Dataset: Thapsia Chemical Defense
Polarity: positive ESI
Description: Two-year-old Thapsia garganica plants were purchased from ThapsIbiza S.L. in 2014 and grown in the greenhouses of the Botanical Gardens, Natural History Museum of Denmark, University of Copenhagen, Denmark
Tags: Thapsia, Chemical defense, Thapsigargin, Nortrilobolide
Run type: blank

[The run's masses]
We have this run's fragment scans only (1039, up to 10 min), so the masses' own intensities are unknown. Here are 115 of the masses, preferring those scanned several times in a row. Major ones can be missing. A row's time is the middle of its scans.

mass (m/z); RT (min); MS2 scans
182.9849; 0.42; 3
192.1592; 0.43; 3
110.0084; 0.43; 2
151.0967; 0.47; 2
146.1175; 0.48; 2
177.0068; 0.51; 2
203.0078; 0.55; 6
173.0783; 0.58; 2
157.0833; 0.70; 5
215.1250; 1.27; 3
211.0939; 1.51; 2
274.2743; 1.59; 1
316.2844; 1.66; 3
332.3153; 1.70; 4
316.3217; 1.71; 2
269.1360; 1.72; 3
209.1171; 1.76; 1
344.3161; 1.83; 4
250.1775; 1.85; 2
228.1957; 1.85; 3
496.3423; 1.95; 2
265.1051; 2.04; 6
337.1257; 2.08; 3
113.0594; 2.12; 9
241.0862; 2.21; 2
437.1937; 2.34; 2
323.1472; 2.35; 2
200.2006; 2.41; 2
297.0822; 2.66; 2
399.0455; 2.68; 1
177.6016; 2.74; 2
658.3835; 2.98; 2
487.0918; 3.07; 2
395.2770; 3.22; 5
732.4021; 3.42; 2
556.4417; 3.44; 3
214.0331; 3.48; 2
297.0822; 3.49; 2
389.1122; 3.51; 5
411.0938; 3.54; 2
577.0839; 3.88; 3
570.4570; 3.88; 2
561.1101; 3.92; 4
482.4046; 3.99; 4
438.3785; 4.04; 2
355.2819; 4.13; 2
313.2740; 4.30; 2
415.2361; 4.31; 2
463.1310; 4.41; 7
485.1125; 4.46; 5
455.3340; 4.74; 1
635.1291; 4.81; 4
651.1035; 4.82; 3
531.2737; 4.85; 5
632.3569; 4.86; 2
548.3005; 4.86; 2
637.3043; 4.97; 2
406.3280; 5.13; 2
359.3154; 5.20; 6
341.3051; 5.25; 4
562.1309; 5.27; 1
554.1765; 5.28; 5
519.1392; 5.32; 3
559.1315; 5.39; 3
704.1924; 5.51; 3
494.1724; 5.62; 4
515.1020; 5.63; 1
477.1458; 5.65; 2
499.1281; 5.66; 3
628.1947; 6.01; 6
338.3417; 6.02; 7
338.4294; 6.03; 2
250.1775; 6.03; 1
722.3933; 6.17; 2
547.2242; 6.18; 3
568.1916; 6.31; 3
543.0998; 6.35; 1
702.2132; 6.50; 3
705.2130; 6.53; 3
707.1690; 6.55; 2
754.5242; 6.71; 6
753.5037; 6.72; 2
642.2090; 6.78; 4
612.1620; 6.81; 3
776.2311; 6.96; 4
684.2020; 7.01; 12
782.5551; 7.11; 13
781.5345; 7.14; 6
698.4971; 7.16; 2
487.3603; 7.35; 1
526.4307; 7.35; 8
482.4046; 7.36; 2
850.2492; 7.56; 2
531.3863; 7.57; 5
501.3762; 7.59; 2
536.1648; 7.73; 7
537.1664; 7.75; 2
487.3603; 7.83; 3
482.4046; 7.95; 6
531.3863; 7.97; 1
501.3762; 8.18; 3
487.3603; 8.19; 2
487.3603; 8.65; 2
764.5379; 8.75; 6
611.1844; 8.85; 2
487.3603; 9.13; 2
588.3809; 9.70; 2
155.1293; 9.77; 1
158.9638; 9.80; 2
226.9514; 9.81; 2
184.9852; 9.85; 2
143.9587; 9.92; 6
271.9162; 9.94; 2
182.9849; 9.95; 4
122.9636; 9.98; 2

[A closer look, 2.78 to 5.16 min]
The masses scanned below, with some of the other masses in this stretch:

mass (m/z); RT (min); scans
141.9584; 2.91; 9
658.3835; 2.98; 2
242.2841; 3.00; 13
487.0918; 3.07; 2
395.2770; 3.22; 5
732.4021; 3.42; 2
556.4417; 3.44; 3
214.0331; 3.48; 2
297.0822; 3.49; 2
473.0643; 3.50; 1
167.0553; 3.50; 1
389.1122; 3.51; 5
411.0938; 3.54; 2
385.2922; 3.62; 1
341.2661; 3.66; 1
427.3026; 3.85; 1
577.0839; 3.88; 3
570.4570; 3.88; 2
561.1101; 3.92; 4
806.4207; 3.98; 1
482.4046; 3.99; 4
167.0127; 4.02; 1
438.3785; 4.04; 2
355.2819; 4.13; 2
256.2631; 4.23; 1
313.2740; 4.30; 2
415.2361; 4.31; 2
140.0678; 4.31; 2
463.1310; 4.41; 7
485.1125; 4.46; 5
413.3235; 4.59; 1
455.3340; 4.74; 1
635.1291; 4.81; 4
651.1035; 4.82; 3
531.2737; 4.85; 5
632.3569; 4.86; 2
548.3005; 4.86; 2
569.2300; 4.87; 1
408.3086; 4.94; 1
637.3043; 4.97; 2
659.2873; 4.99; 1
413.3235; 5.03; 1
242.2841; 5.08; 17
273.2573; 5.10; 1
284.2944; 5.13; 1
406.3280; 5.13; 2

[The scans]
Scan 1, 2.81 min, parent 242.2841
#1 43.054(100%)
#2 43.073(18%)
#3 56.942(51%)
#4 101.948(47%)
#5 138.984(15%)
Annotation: Composition C16H36N+; not identified further. Much of the strong signal is not assigned to this ion.

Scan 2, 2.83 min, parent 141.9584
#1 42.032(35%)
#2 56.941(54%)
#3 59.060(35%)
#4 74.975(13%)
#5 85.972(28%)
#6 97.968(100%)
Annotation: Reads as inorganic or metal-containing ion. A better scan would help confirm this. (p = 0.78)

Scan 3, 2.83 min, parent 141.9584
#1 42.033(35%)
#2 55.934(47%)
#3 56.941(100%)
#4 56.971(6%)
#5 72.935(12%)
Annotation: Reads as inorganic or metal-containing ion. (p = 0.80)

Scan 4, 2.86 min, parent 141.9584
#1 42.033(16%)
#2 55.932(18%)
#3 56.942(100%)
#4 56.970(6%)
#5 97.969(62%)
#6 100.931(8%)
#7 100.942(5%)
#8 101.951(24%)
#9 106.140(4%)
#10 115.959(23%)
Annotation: Reads as inorganic or metal-containing ion. (p = 0.80)

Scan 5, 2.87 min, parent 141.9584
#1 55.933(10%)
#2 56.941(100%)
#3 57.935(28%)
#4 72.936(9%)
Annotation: Reads as inorganic or metal-containing ion. (p = 0.80)

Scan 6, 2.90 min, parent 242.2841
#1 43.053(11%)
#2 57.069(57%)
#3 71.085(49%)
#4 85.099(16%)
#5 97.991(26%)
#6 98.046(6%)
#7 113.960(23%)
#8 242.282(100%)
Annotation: Composition C16H36N+; not identified further. (p = 0.98). Class: Organonitrogen compounds. A better scan would help confirm this.
Peaks:
242.282 C16H36N+ (precursor)
71.085 C5H11+
57.069 C4H9+
43.053 C3H7+

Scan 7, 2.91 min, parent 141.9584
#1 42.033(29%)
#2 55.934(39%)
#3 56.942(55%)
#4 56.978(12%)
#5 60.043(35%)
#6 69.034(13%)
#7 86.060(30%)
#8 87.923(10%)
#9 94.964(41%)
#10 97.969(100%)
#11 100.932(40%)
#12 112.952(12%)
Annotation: Reads as inorganic or metal-containing ion. A better scan would help confirm this. (p = 0.78)

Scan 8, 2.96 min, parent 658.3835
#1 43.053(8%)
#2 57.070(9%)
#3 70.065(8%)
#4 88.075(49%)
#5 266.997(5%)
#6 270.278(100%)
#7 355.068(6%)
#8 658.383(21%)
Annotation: Low-mass fragments fit 88.075 C4H10NO+, 70.065 C4H8N+, 57.070 C4H9+.

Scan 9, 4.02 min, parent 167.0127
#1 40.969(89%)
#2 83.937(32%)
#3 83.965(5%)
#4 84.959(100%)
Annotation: Reads as inorganic or metal-containing ion. (p = 0.80)

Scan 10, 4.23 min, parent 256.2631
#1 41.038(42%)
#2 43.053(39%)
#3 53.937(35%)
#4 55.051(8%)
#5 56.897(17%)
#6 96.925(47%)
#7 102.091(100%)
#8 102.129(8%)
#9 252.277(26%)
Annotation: Likely formula C16H33NO ([M+H]+, ion C16H34NO+). (p = 0.96).
Peaks:
102.091 C5H12NO+
43.053 C3H7+
41.038 C3H5+

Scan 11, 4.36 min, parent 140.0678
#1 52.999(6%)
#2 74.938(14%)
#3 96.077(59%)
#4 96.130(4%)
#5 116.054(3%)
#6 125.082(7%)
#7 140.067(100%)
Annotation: Best ion formula, uncertain: C5H11NNaO2+. (p = 0.52).
Candidates for C5H11NO2 [M+Na]+, with the chance of each:
VALINE, CC(C)C(N)C(=O)O, p=15%
none of these, p=85%
Peaks:
140.067 C5H11NNaO2+ (precursor)
96.077 C4H11NNa+
52.999 CH2NaO+

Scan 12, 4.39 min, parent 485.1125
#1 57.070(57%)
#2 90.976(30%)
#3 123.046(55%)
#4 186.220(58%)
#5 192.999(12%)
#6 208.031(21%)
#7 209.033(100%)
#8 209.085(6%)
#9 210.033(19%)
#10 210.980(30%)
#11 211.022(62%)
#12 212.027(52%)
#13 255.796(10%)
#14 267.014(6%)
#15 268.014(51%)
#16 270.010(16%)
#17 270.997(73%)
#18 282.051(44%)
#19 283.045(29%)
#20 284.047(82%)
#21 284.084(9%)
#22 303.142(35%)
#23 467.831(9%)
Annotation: Composition C23H21F3N2NaO3S+; not identified further. Another ion of the same compound would help confirm this. (p = 0.91).
Peaks:
283.045 C14H7F3N2Na+
212.027 C11H5F2NNa+
209.085 C9H12F2N2Na+
57.070 C4H9+

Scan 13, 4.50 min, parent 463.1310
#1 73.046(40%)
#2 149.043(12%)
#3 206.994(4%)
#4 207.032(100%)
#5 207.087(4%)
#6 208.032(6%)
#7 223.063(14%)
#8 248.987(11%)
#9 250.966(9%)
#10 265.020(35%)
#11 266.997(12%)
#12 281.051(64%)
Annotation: Reads as siloxane background ion. (p = 0.95)

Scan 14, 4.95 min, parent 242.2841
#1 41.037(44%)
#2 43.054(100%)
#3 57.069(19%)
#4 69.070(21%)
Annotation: Composition C16H36N+; not identified further. (p = 1.00).
Peaks:
69.070 C5H9+
57.069 C4H9+
43.054 C3H7+
41.037 C3H5+

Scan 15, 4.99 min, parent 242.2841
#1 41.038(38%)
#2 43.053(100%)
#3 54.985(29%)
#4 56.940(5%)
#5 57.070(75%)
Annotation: Composition C16H36N+; not identified further. (p = 1.00). Class: Organonitrogen compounds.
Peaks:
57.070 C4H9+
43.053 C3H7+
41.038 C3H5+

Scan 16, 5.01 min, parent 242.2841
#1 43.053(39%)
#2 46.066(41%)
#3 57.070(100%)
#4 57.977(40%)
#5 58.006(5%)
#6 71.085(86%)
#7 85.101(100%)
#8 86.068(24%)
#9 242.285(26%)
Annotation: Composition C16H36N+; not identified further. (p = 1.00). Class: Organonitrogen compounds.
Peaks:
242.285 C16H36N+ (precursor)
85.101 C6H13+
71.085 C5H11+
57.070 C4H9+
46.066 C2H8N+
43.053 C3H7+

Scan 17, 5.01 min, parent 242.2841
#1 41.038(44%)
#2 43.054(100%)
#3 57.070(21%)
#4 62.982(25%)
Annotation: Composition C16H36N+; not identified further. (p = 1.00). Class: Organonitrogen compounds.
Peaks:
57.070 C4H9+
43.054 C3H7+
41.038 C3H5+

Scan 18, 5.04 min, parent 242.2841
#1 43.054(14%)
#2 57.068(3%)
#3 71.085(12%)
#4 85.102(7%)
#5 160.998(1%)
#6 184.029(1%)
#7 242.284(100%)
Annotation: Composition C16H36N+; not identified further. (p = 1.00). Class: Organonitrogen compounds.
Peaks:
242.284 C16H36N+ (precursor)
85.102 C6H13+
71.085 C5H11+
43.054 C3H7+

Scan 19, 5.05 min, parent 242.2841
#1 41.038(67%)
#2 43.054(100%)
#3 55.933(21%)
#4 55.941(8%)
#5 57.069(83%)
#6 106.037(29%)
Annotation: Composition C16H36N+; not identified further. (p = 1.00).
Peaks:
57.069 C4H9+
43.054 C3H7+
41.038 C3H5+

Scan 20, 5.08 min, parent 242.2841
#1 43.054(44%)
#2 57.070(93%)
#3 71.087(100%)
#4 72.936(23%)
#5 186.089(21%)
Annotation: Composition C16H36N+; not identified further. (p = 1.00). Class: Organonitrogen compounds.
Peaks:
71.087 C5H11+
57.070 C4H9+
43.054 C3H7+

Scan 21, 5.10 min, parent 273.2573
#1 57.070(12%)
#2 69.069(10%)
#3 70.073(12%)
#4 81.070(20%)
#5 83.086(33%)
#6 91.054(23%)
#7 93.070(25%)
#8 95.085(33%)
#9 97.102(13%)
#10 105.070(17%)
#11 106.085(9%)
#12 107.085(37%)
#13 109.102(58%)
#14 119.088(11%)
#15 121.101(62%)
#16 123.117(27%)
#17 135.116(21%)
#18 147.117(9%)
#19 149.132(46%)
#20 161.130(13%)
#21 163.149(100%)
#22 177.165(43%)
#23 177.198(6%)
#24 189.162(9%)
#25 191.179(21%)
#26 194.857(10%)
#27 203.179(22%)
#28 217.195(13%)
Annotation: Composition C20H33+; not identified further. (p = 1.00).
Peaks:
217.195 C16H25+
203.179 C15H23+
191.179 C14H23+
177.165 C13H21+
163.149 C12H19+
149.132 C11H17+
147.117 C11H15+
135.116 C10H15+
123.117 C9H15+
121.101 C9H13+
109.102 C8H13+
107.085 C8H11+
105.070 C8H9+
97.102 C7H13+
95.085 C7H11+
93.070 C7H9+
91.054 C7H7+
83.086 C6H11+
81.070 C6H9+
69.069 C5H9+
57.070 C4H9+

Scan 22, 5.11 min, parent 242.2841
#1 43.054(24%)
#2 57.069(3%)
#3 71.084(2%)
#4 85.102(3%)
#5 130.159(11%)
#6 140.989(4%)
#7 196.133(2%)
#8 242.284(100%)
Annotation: Composition C16H36N+; not identified further. (p = 1.00). Class: Organonitrogen compounds.
Peaks:
242.284 C16H36N+ (precursor)
130.159 C8H20N+
71.084 C5H11+
57.069 C4H9+
43.054 C3H7+

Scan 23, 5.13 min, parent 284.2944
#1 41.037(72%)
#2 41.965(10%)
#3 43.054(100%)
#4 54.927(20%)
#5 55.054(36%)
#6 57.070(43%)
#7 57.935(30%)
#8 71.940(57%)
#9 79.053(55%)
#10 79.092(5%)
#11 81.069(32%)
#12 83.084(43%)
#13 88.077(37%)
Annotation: Composition C18H38NO+; not identified further. (p = 0.96).
Peaks:
83.084 C6H11+
81.069 C6H9+
79.053 C6H7+
57.070 C4H9+
55.054 C4H7+
43.054 C3H7+

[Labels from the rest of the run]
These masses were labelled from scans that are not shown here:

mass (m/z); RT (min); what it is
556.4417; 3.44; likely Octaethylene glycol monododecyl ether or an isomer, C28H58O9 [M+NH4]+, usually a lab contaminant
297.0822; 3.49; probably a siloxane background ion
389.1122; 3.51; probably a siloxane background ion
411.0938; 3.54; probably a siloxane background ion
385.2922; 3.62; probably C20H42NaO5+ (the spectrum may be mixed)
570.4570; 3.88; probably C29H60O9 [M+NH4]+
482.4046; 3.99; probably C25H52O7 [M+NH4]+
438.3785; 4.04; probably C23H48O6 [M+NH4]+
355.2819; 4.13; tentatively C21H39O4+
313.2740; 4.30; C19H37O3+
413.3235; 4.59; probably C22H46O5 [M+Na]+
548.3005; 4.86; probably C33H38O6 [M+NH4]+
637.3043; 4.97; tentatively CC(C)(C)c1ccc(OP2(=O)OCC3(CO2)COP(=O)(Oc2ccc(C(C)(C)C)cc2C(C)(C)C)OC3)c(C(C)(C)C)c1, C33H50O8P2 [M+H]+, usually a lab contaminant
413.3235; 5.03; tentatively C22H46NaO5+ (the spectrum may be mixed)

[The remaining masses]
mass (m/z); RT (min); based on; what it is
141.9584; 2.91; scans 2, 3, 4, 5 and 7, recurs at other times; probably an inorganic or metal-containing ion (perhaps background, or a peak's tail)
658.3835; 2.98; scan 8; no label
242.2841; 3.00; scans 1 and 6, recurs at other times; probably C16H36N+ (the spectrum may be mixed) (perhaps background, or a peak's tail)
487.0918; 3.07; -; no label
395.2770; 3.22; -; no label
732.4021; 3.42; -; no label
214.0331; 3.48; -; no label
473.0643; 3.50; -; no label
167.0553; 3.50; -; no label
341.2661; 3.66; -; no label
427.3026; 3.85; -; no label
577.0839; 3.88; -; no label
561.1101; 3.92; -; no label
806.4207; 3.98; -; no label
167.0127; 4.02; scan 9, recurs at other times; probably an inorganic or metal-containing ion (perhaps background, or a peak's tail)
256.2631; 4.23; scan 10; probably C16H33NO [M+H]+
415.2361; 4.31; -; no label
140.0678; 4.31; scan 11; tentatively C5H11NNaO2+
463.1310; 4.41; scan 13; probably a siloxane background ion
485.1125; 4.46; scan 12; probably C23H21F3N2NaO3S+
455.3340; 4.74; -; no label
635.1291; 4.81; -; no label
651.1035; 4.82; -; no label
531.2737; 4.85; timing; probably [M+H]+ of the molecule that gives 548.3005 (C33H38O6)
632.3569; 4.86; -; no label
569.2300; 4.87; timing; probably [M+K]+ of the molecule that gives 548.3005 (C33H38O6)
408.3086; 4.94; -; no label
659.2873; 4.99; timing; probably [M+Na]+ of the molecule that gives 637.3043 (C33H50O8P2), usually a lab contaminant
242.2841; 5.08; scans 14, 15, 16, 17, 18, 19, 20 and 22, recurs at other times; C16H36N+ (perhaps background, or a peak's tail)
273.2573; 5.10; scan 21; C20H33+
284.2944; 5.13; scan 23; C18H38NO+
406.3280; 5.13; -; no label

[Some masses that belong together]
- At 4.86 min, 3 masses probably come from one molecule, C33H38O6: 548.3005 [M+NH4]+, 531.2737 [M+H]+ and 569.2300 [M+K]+.
- At 4.97 min, 2 masses probably come from one molecule, tentatively CC(C)(C)c1ccc(OP2(=O)OCC3(CO2)COP(=O)(Oc2ccc(C(C)(C)C)cc2C(C)(C)C)OC3)c(C(C)(C)C)c1 (C33H50O8P2), usually a lab contaminant: 637.3043 [M+H]+ and 659.2873 [M+Na]+.